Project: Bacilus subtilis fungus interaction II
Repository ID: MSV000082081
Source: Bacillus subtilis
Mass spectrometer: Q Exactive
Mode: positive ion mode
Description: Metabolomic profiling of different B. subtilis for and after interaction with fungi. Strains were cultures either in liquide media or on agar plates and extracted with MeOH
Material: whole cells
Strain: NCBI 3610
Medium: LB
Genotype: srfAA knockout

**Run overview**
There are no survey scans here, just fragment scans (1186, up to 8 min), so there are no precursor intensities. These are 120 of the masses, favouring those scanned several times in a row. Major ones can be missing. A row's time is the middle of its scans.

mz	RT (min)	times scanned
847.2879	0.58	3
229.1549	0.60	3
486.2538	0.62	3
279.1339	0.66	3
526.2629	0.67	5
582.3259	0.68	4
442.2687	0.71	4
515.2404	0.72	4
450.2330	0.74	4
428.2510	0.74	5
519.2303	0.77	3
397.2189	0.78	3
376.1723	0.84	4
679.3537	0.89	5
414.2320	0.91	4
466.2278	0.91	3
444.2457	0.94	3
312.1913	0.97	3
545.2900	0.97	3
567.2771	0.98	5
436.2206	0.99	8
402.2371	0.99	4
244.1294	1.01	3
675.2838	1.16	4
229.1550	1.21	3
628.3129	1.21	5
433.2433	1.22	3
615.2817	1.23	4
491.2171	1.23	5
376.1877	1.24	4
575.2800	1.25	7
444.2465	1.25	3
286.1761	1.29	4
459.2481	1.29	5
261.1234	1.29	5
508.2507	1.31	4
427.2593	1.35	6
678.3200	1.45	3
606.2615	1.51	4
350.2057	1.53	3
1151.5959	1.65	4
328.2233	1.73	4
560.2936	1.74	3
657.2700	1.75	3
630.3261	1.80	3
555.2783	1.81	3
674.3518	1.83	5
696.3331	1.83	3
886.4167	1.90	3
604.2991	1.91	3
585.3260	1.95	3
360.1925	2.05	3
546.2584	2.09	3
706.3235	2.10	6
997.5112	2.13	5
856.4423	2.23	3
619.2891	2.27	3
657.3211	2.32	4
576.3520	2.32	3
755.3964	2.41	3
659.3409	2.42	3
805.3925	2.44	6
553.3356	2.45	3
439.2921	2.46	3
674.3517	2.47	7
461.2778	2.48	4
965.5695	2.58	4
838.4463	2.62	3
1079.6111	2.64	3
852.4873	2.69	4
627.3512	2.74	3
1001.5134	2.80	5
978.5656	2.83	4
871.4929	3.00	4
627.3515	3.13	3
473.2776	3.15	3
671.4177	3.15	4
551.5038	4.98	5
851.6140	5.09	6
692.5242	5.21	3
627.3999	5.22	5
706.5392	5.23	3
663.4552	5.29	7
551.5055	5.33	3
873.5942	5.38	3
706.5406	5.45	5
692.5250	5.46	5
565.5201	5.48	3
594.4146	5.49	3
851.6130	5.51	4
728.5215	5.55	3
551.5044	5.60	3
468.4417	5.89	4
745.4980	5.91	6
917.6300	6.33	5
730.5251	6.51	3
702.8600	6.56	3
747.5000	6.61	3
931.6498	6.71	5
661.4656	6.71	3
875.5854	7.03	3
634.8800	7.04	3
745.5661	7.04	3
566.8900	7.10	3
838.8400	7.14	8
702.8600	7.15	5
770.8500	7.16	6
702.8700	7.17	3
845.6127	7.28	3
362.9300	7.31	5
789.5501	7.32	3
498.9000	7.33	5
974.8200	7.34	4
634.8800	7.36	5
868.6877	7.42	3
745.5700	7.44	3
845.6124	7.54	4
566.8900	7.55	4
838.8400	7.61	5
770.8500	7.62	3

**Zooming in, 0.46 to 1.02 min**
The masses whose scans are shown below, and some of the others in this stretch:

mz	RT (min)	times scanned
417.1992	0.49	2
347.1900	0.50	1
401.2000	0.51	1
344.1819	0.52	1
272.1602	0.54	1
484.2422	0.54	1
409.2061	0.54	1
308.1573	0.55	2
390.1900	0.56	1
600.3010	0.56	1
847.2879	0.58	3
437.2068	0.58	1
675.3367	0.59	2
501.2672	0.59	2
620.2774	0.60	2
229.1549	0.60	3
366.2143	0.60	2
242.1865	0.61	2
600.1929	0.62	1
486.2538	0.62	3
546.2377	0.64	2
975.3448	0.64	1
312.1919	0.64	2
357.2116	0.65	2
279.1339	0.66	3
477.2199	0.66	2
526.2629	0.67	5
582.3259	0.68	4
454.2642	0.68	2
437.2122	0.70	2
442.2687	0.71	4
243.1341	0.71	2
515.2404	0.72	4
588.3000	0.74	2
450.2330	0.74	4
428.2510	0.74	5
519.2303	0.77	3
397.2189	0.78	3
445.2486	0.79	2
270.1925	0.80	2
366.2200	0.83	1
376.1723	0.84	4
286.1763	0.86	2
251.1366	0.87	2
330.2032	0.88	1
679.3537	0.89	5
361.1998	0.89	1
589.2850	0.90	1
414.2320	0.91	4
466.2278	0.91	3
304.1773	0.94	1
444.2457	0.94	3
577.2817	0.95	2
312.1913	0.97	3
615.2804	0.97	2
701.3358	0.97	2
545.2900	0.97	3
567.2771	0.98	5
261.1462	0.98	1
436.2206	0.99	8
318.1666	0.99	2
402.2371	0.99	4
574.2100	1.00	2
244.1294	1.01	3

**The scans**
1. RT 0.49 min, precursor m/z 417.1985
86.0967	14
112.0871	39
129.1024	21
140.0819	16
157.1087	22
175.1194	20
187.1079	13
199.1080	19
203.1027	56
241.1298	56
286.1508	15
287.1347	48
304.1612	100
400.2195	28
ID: Fragments with one fitting formula: 86.0967 C5H12N+. No formula scored well. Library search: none.

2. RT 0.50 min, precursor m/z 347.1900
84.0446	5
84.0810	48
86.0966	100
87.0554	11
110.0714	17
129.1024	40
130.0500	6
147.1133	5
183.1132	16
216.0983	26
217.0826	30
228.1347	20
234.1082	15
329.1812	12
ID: Mass differences fit H2O to 329.1812. Fragments with one fitting formula: 130.0500 C5H8NO3+, 87.0554 C3H7N2O+, 86.0966 C5H12N+, 84.0810 C5H10N+, 84.0446 C4H6NO+. Possible markers: 86.0966 (leucine or isoleucine immonium), 84.0810 (lysine or pipecolate immonium). No formula scored well. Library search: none.

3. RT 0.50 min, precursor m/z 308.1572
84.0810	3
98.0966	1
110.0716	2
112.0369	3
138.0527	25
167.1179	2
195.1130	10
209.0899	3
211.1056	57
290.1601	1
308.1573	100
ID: C13H23N3NaO4+; most likely C13H23N3O4 as [M+Na]+. No structure assigned.
Structure candidates for C13H23N3O4 [M+Na]+, most likely first:
- Ala-Val-Pro, CC(N)C(=O)NC(C(=O)N1CCCC1C(=O)O)C(C)C (49%)
- not listed (51%)
Assigned peaks:
- m/z 308.1573 C13H23N3NaO4+ precursor
- m/z 211.1056 C8H16N2NaO3+ loss of C5H7NO
- m/z 209.0899 C8H14N2NaO3+ loss of C5H9NO
- m/z 195.1130 C10H15N2O2+
- m/z 138.0527 C5H9NNaO2+
- m/z 112.0369 C3H7NNaO2+
- m/z 84.0810 C5H10N+

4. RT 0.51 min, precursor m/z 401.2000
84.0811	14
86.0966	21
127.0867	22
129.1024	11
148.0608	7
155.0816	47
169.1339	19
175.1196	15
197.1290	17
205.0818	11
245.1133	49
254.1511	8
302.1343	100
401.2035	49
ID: Fragments with one fitting formula: 86.0966 C5H12N+, 84.0811 C5H10N+. Possible markers: 86.0966 (leucine or isoleucine immonium). No formula scored well. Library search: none.

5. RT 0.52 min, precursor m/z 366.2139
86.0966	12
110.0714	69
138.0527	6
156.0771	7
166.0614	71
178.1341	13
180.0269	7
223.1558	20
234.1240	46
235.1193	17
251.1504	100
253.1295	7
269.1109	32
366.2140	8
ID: [M+H]+ of C17H27N5O4; a weak lead is CC(C)CC(N)C(=O)NC(Cc1cnc[nH]1)C(=O)N1CCCC1C(=O)O or something close to it.
Structure candidates for C17H27N5O4 [M+H]+, most likely first:
- CC(C)CC(N)C(=O)NC(Cc1cnc[nH]1)C(=O)N1CCCC1C(=O)O (39%)
- CCC(C)C(N)C(=O)NC(Cc1cnc[nH]1)C(=O)N1CCCC1C(=O)O (17%)
- not listed (44%)
Assigned peaks:
- m/z 366.2140 C17H28N5O4+ precursor
- m/z 253.1295 C11H17N4O3+
- m/z 251.1504 C12H19N4O2+
- m/z 235.1193 C11H15N4O2+
- m/z 234.1240 C12H16N3O2+
- m/z 223.1558 C11H19N4O+
- m/z 178.1341 C10H16N3+
- m/z 166.0614 C7H8N3O2+
- m/z 156.0771 C6H10N3O2+
- m/z 110.0714 C5H8N3+
- m/z 86.0966 C5H12N+

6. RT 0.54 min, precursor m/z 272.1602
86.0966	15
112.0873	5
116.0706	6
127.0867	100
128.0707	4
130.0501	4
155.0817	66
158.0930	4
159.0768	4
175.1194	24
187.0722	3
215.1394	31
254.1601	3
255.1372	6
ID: [M+H]+ of C12H21N3O4; probably Gly-Pro-Val, CC(C)C(NC(=O)C1CCCN1C(=O)CN)C(=O)O or a near isomer. Class: Polypeptides.
Assigned peaks:
- m/z 215.1394 C10H19N2O3+ loss of C2H3NO
- m/z 158.0930 C6H12N3O2+
- m/z 155.0817 C7H11N2O2+
- m/z 127.0867 C6H11N2O+
- m/z 116.0706 C5H10NO2+
- m/z 112.0873 C5H10N3+
- m/z 86.0966 C5H12N+

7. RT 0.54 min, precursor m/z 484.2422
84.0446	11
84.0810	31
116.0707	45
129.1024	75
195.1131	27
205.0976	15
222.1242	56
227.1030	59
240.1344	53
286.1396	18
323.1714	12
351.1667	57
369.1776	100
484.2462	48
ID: C21H34N5O8+; most likely C21H33N5O8 as [M+H]+. No structure assigned.
Structure candidates, most likely first:
- NCCCCC(NC(=O)C1CCC(=O)N1)C(=O)NC(CCC(=O)O)C(=O)N1CCCC1C(=O)O as [M+H]+ (in silico) (7%)
- NCCCCC(NC(=O)C(N)CCC(=O)O)C(=O)NC(CCC(=O)O)C(=O)N1CCCC1C(=O)O as [M+H-H2O]+ (in silico) (5%)
- not listed (88%)
Assigned peaks:
- m/z 484.2462 C21H34N5O8+ precursor
- m/z 369.1776 C16H25N4O6+
- m/z 351.1667 C16H23N4O5+
- m/z 286.1396 C12H20N3O5+
- m/z 240.1344 C11H18N3O3+
- m/z 227.1030 C10H15N2O4+
- m/z 222.1242 C11H16N3O2+
- m/z 205.0976 C11H13N2O2+
- m/z 195.1131 C10H15N2O2+
- m/z 129.1024 C6H13N2O+
- m/z 116.0707 C5H10NO2+
- m/z 84.0810 C5H10N+
- m/z 84.0446 C4H6NO+

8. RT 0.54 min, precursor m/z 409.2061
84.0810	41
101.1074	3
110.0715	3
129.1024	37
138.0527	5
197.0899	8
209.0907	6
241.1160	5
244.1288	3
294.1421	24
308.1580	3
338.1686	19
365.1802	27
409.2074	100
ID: C17H30N4NaO6+; most likely C17H30N4O6 as [M+Na]+. No structure assigned.
Structure candidates for C17H30N4O6 [M+Na]+, most likely first:
- CC(NC(=O)C1CCCN1C(=O)C(NC(=O)C(N)C(C)O)C(C)C)C(=O)O (in silico) (12%)
- CC(C)C(NC(=O)C(N)C(C)O)C(=O)N1CCCC1C(=O)N(C)CC(=O)O (6%)
- not listed (82%)
Assigned peaks:
- m/z 409.2074 C17H30N4NaO6+ precursor
- m/z 308.1580 C13H23N3NaO4+
- m/z 294.1421 C12H21N3NaO4+
- m/z 138.0527 C5H9NNaO2+
- m/z 129.1024 C6H13N2O+
- m/z 110.0715 C5H8N3+
- m/z 101.1074 C5H13N2+
- m/z 84.0810 C5H10N+

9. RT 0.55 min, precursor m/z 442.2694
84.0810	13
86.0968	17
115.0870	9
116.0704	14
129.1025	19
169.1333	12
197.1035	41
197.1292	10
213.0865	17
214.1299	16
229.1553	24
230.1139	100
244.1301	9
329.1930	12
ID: C20H36N5O6+; most likely C20H35N5O6 as [M+H]+. No structure assigned.
Assigned peaks:
- m/z 244.1301 C10H18N3O4+
- m/z 230.1139 C9H16N3O4+
- m/z 229.1553 C11H21N2O3+
- m/z 214.1299 C8H16N5O2+
- m/z 213.0865 C9H13N2O4+
- m/z 197.1292 C10H17N2O2+
- m/z 169.1333 C9H17N2O+
- m/z 129.1025 C6H13N2O+
- m/z 116.0704 C5H10NO2+
- m/z 115.0870 C5H11N2O+
- m/z 86.0968 C5H12N+
- m/z 84.0810 C5H10N+

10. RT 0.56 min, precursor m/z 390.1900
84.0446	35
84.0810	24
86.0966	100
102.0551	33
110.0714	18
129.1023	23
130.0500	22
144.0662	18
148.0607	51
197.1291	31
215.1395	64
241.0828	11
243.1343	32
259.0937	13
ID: [M+H]+ of C16H27N3O8; a weak lead is Glu-Leu-Glu, CC(C)CC(NC(=O)C(N)CCC(=O)O)C(=O)NC(CCC(=O)O)C(=O)O or something close to it. Class: Polypeptides. This scan alone may not settle the call.
Assigned peaks:
- m/z 259.0937 C10H15N2O6+
- m/z 243.1343 C11H19N2O4+
- m/z 241.0828 C10H13N2O5+
- m/z 215.1395 C10H19N2O3+
- m/z 197.1291 C10H17N2O2+
- m/z 148.0607 C5H10NO4+
- m/z 144.0662 C6H10NO3+
- m/z 130.0500 C5H8NO3+
- m/z 129.1023 C6H13N2O+
- m/z 110.0714 C5H8N3+
- m/z 102.0551 C4H8NO2+
- m/z 86.0966 C5H12N+
- m/z 84.0810 C5H10N+
- m/z 84.0446 C4H6NO+

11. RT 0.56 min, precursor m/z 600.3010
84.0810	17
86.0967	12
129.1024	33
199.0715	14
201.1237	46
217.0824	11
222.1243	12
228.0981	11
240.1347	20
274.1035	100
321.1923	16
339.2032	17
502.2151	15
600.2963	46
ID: Fragments with one fitting formula: 86.0967 C5H12N+, 84.0810 C5H10N+. Possible markers: 84.0810 (lysine or pipecolate immonium). No formula scored well. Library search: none.

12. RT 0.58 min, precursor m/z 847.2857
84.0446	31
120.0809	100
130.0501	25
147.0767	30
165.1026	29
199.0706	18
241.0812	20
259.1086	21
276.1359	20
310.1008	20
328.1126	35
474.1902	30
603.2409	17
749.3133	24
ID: Tentative composition C32H48N8O17P+.
Assigned peaks:
- m/z 749.3133 C32H45N8O13+ loss of H3PO4
- m/z 147.0767 C5H11N2O3+
- m/z 130.0501 C5H8NO3+
- m/z 120.0809 C8H10N+
- m/z 84.0446 C4H6NO+

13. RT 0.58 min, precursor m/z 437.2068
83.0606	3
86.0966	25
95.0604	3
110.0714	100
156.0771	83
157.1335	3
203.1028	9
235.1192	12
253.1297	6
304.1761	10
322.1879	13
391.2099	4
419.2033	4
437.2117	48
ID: Fragments with one fitting formula: 86.0966 C5H12N+. Possible markers: 86.0966 (leucine or isoleucine immonium). Ranked ion formulas (unconfirmed): C25H29N2O5+ 0.21. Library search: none.

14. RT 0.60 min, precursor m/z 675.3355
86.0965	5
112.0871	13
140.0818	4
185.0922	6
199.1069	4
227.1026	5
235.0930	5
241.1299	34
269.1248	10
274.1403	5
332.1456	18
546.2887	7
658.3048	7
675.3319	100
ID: C27H47N8O12+; most likely C27H46N8O12 as [M+H]+. No structure assigned. Class: Polypeptides.
Structure candidates for C27H46N8O12 [M+H]+, most likely first:
- CCC(C)C(NC(=O)C(CCC(=O)O)NC(=O)C(N)CCCNC(=N)N)C(=O)NC(CCC(=O)O)C(=O)NC(CCC(=O)O)C(=O)O (in silico) (9%)
- CC(C)CC(NC(=O)C(CCC(=O)O)NC(=O)C(N)CCCN=C(N)N)C(=O)NC(CCC(=O)O)C(=O)NC(CCC(=O)O)C(=O)O (8%)
- not listed (83%)
Assigned peaks:
- m/z 675.3319 C27H47N8O12+ precursor
- m/z 658.3048 C27H44N7O12+ loss of NH3
- m/z 546.2887 C22H40N7O9+
- m/z 185.0922 C8H13N2O3+
- m/z 140.0818 C6H10N3O+
- m/z 112.0871 C5H10N3+
- m/z 86.0965 C5H12N+

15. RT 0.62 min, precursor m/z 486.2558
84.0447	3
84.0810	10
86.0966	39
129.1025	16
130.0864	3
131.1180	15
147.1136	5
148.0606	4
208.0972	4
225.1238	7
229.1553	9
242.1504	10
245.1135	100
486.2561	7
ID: Tentative composition C21H36N5O8+. This scan alone may not settle the call.
Assigned peaks:
- m/z 486.2561 C21H36N5O8+ precursor
- m/z 245.1135 C10H17N2O5+
- m/z 242.1504 C11H20N3O3+
- m/z 229.1553 C11H21N2O3+
- m/z 225.1238 C11H17N2O3+
- m/z 147.1136 C6H15N2O2+
- m/z 131.1180 C6H15N2O+
- m/z 129.1025 C6H13N2O+
- m/z 86.0966 C5H12N+
- m/z 84.0810 C5H10N+

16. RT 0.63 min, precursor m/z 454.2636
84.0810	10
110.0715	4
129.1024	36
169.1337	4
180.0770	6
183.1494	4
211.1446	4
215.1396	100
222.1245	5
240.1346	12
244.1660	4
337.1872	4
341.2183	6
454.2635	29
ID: C21H36N5O6+; most likely C21H35N5O6 as [M+H]+. No structure assigned. Class: Polypeptides. This scan alone may not settle the call.
Structure candidates for C21H35N5O6 [M+H]+, most likely first:
- CC(C)C(NC(=O)C1CCCN1C(=O)C(CCCCN)NC(=O)C1CCC(=O)N1)C(=O)O (in silico) (18%)
- not listed (82%)
Assigned peaks:
- m/z 454.2635 C21H36N5O6+ precursor
- m/z 341.2183 C16H29N4O4+
- m/z 337.1872 C16H25N4O4+
- m/z 244.1660 C11H22N3O3+
- m/z 240.1346 C11H18N3O3+
- m/z 222.1245 C11H16N3O2+
- m/z 215.1396 C10H19N2O3+
- m/z 183.1494 C10H19N2O+
- m/z 180.0770 C8H10N3O2+
- m/z 169.1337 C9H17N2O+
- m/z 129.1024 C6H13N2O+
- m/z 110.0715 C5H8N3+
- m/z 84.0810 C5H10N+

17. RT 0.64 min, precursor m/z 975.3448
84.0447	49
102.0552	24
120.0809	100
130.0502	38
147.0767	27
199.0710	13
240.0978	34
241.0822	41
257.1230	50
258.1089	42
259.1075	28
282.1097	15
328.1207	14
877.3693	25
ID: Mass differences fit H3PO4 to 877.3693. Fragments with one fitting formula: 130.0502 C5H8NO3+, 120.0809 C8H10N+, 102.0552 C4H8NO2+, 84.0447 C4H6NO+. Possible markers: 120.0809 (phenylalanine immonium), 84.0447 (glutamate or glutamine fragment). No formula scored well. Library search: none.

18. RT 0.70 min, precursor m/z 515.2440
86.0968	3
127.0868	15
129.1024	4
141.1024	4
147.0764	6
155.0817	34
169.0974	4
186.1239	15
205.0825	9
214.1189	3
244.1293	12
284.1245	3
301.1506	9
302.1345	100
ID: C21H35N6O9+; most likely C21H34N6O9 as [M+H]+. No structure assigned. Class: Carboxylic acids and derivatives. This scan alone may not settle the call.
Structure candidates for C21H34N6O9 [M+H]+, most likely first:
- CC(C)C(NC(=O)C(N)CC(N)=O)C(=O)N1CCCC1C(=O)NCC(=O)NC(CCC(=O)O)C(=O)O (in silico) (17%)
- not listed (83%)
Assigned peaks:
- m/z 302.1345 C12H20N3O6+
- m/z 244.1293 C10H18N3O4+
- m/z 186.1239 C8H16N3O2+
- m/z 155.0817 C7H11N2O2+
- m/z 147.0764 C5H11N2O3+
- m/z 141.1024 C7H13N2O+
- m/z 127.0868 C6H11N2O+

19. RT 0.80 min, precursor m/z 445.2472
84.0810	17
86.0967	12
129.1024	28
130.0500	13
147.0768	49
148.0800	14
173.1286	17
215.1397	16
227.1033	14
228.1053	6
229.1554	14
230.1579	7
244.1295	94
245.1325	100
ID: Tentative composition C19H34N5O7+. What was isolated is the M+1 isotope of that ion.

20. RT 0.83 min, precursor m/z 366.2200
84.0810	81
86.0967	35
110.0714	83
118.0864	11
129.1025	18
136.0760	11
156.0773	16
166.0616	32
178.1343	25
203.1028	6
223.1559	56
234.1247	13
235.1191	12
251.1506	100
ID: Fragments with one fitting formula: 118.0864 C5H12NO2+, 86.0967 C5H12N+, 84.0810 C5H10N+. Possible markers: 86.0967 (leucine or isoleucine immonium), 84.0810 (lysine or pipecolate immonium). No formula scored well. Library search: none.

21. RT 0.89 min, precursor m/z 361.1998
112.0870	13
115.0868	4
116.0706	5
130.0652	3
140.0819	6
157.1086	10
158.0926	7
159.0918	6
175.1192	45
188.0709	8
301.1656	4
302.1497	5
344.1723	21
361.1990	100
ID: [M+H]+ of C17H24N6O3; a weak lead is N=C(N)NCCCC(N)C(=O)NC(Cc1c[nH]c2ccccc12)C(=O)O or something close to it. Class: Carboxylic acids and derivatives.
Assigned peaks:
- m/z 361.1990 C17H25N6O3+ precursor
- m/z 344.1723 C17H22N5O3+ loss of NH3
- m/z 302.1497 C16H20N3O3+ loss of CH5N3
- m/z 301.1656 C16H21N4O2+ loss of CH4N2O
- m/z 188.0709 C11H10NO2+
- m/z 175.1192 C6H15N4O2+
- m/z 159.0918 C10H11N2+
- m/z 158.0926 C6H12N3O2+
- m/z 157.1086 C6H13N4O+
- m/z 140.0819 C6H10N3O+
- m/z 130.0652 C9H8N+
- m/z 116.0706 C5H10NO2+
- m/z 115.0868 C5H11N2O+
- m/z 112.0870 C5H10N3+

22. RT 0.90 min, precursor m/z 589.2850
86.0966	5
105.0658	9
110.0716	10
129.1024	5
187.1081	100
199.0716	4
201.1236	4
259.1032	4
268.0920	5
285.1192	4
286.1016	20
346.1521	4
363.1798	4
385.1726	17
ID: C24H41N6O11+; most likely C24H40N6O11 as [M+H]+. No structure assigned. Class: Carboxylic acids and derivatives. This scan alone may not settle the call.
Assigned peaks:
- m/z 268.0920 C11H14N3O5+
- m/z 201.1236 C9H17N2O3+
- m/z 187.1081 C8H15N2O3+
- m/z 129.1024 C6H13N2O+
- m/z 110.0716 C5H8N3+
- m/z 105.0658 C3H9N2O2+
- m/z 86.0966 C5H12N+

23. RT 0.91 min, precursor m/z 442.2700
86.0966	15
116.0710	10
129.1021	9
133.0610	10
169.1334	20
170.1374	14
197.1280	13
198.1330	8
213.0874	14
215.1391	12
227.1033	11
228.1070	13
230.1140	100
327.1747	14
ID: C20H36N5O6+; most likely C20H35N5O6 as [M+H]+. No structure assigned.
Assigned peaks:
- m/z 230.1140 C9H16N3O4+
- m/z 227.1033 C10H15N2O4+
- m/z 215.1391 C10H19N2O3+
- m/z 213.0874 C9H13N2O4+
- m/z 197.1280 C10H17N2O2+
- m/z 169.1334 C9H17N2O+
- m/z 133.0610 C4H9N2O3+
- m/z 129.1021 C6H13N2O+
- m/z 116.0710 C5H10NO2+
- m/z 86.0966 C5H12N+

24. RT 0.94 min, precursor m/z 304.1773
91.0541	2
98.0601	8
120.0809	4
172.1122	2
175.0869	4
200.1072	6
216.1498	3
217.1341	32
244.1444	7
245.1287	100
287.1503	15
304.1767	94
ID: [M+H]+ of C15H21N5O2; probably N=C(N)NCCCC1NC(=O)C(Cc2ccccc2)NC1=O or a near isomer. Class: Carboxylic acids and derivatives.
Assigned peaks:
- m/z 304.1767 C15H22N5O2+ precursor
- m/z 287.1503 C15H19N4O2+ loss of NH3
- m/z 245.1287 C14H17N2O2+ loss of CH5N3
- m/z 244.1444 C14H18N3O+ loss of CH4N2O
- m/z 217.1341 C13H17N2O+ loss of C2H5N3O
- m/z 200.1072 C13H14NO+
- m/z 120.0809 C8H10N+
- m/z 98.0601 C5H8NO+

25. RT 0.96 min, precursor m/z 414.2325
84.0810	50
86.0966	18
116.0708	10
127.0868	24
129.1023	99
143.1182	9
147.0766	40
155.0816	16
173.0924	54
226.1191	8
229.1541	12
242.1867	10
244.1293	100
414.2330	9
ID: Fragments with one fitting formula: 116.0708 C5H10NO2+, 86.0966 C5H12N+, 84.0810 C5H10N+. Possible markers: 86.0966 (leucine or isoleucine immonium), 84.0810 (lysine or pipecolate immonium). No formula scored well. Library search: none.

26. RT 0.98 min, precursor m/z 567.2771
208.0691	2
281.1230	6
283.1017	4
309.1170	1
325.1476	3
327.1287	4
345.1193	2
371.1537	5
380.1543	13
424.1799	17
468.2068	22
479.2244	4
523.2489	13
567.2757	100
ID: C23H40N6NaO9+; most likely C23H40N6O9 as [M+Na]+. No structure assigned.
Structure candidates for C23H40N6O9 [M+Na]+, most likely first:
- CC(C)C(NC(=O)C1CCCN1C(=O)C(NC(=O)C(CCC(N)=O)NC(=O)C(N)C(C)O)C(C)O)C(=O)O (in silico) (18%)
- not listed (82%)

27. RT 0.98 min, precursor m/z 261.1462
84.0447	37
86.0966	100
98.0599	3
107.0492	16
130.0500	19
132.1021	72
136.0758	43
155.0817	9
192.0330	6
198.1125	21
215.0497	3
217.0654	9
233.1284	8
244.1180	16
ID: [M+H]+ of C11H20N2O5; a weak lead is gamma-Glutamylleucine, CC(C)CC(NC(=O)CCC(N)C(=O)O)C(=O)O or something close to it.
Structure candidates for C11H20N2O5 [M+H]+, most likely first:
- gamma-Glutamylleucine, CC(C)CC(NC(=O)CCC(N)C(=O)O)C(=O)O (37%)
- gamma-Glu-Ile, CCC(C)C(NC(=O)CCC(N)C(=O)O)C(=O)O (11%)
- 2-[[(4S)-4-amino-4-carboxybutanoyl]amino]hexanoic acid, CCCCC(NC(=O)CCC(N)C(=O)O)C(=O)O (3%)
- not listed (49%)
Assigned peaks:
- m/z 244.1180 C11H18NO5+ loss of NH3
- m/z 198.1125 C10H16NO3+ loss of CH5NO2
- m/z 155.0817 C7H11N2O2+
- m/z 136.0758 C8H10NO+
- m/z 132.1021 C6H14NO2+
- m/z 130.0500 C5H8NO3+
- m/z 107.0492 C7H7O+
- m/z 86.0966 C5H12N+
- m/z 84.0447 C4H6NO+

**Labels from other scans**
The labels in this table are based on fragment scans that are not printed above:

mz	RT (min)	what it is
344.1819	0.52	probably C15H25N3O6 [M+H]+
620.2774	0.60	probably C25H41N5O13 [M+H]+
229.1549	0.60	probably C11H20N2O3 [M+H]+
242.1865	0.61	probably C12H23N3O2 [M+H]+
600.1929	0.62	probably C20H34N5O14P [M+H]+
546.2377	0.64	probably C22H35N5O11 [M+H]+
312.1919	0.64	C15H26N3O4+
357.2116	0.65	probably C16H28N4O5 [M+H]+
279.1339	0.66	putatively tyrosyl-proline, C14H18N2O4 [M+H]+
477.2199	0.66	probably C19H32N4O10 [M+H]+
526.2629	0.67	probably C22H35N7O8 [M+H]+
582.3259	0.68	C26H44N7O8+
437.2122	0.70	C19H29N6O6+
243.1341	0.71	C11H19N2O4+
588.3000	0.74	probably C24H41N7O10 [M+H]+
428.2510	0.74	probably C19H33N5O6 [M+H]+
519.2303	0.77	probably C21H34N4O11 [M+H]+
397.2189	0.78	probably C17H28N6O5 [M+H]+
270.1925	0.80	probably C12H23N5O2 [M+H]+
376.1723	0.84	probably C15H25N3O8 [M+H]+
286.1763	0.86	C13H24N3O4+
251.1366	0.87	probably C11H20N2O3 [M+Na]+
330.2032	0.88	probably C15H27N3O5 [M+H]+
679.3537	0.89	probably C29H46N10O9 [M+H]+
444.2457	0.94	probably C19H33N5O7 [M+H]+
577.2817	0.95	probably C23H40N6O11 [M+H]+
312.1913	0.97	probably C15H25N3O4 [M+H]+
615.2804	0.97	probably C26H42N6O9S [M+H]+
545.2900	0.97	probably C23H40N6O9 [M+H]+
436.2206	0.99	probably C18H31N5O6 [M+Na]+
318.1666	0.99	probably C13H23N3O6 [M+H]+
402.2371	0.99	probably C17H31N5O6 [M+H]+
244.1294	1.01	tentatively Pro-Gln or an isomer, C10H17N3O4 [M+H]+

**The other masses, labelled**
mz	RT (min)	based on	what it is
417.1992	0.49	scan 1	no label
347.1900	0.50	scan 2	no label
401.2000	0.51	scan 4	no label
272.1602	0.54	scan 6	likely Gly-Pro-Val or an isomer, C12H21N3O4 [M+H]+
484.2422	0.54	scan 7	probably C21H33N5O8 [M+H]+
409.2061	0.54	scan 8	probably C17H30N4O6 [M+Na]+
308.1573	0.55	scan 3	probably C13H23N3O4 [M+Na]+
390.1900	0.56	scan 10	tentatively Glu-Leu-Glu or an isomer, C16H27N3O8 [M+H]+
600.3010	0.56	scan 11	no label
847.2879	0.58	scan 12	tentatively C32H48N8O17P+
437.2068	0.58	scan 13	no label
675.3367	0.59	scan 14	probably C27H46N8O12 [M+H]+
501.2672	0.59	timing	probably [M+NH4]+ of the molecule that gives 484.2422 (C21H33N5O8)
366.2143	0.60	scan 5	tentatively CC(C)CC(N)C(=O)NC(Cc1cnc[nH]1)C(=O)N1CCCC1C(=O)O or an isomer, C17H27N5O4 [M+H]+
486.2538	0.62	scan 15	tentatively C21H36N5O8+
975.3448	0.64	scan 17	no label
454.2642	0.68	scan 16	probably C21H35N5O6 [M+H]+
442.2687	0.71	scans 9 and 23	probably C20H35N5O6 [M+H]+
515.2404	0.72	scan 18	probably C21H34N6O9 [M+H]+
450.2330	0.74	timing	probably [M+Na]+ of the molecule that gives 428.2510 (C19H33N5O6)
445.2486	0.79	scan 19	perhaps an isotope peak of C19H34N5O7+
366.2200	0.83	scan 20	no label
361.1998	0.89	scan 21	tentatively N=C(N)NCCCC(N)C(=O)NC(Cc1c[nH]c2ccccc12)C(=O)O or an isomer, C17H24N6O3 [M+H]+
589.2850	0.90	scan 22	probably C24H40N6O11 [M+H]+
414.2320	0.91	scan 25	no label
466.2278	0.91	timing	probably [M+Na]+ of the molecule that gives 444.2457 (C19H33N5O7)
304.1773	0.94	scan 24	likely N=C(N)NCCCC1NC(=O)C(Cc2ccccc2)NC1=O or an isomer, C15H21N5O2 [M+H]+
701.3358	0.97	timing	probably [M+Na]+ of the molecule that gives 679.3537 (C29H46N10O9)
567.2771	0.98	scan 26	probably C23H40N6O9 [M+Na]+
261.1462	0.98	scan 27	tentatively gamma-Glutamylleucine or an isomer, C11H20N2O5 [M+H]+
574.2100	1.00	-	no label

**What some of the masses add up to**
- At 0.54 min, 2 masses probably come from one molecule, C21H33N5O8: 484.2422 [M+H]+ and 501.2672 [M+NH4]+.
- At 0.74 min, 2 masses probably come from one molecule, C19H33N5O6: 428.2510 [M+H]+ and 450.2330 [M+Na]+.
- At 0.89 min, 2 masses probably come from one molecule, C29H46N10O9: 679.3537 [M+H]+ and 701.3358 [M+Na]+.
- At 0.94 min, 2 masses probably come from one molecule, C19H33N5O7: 444.2457 [M+H]+ and 466.2278 [M+Na]+.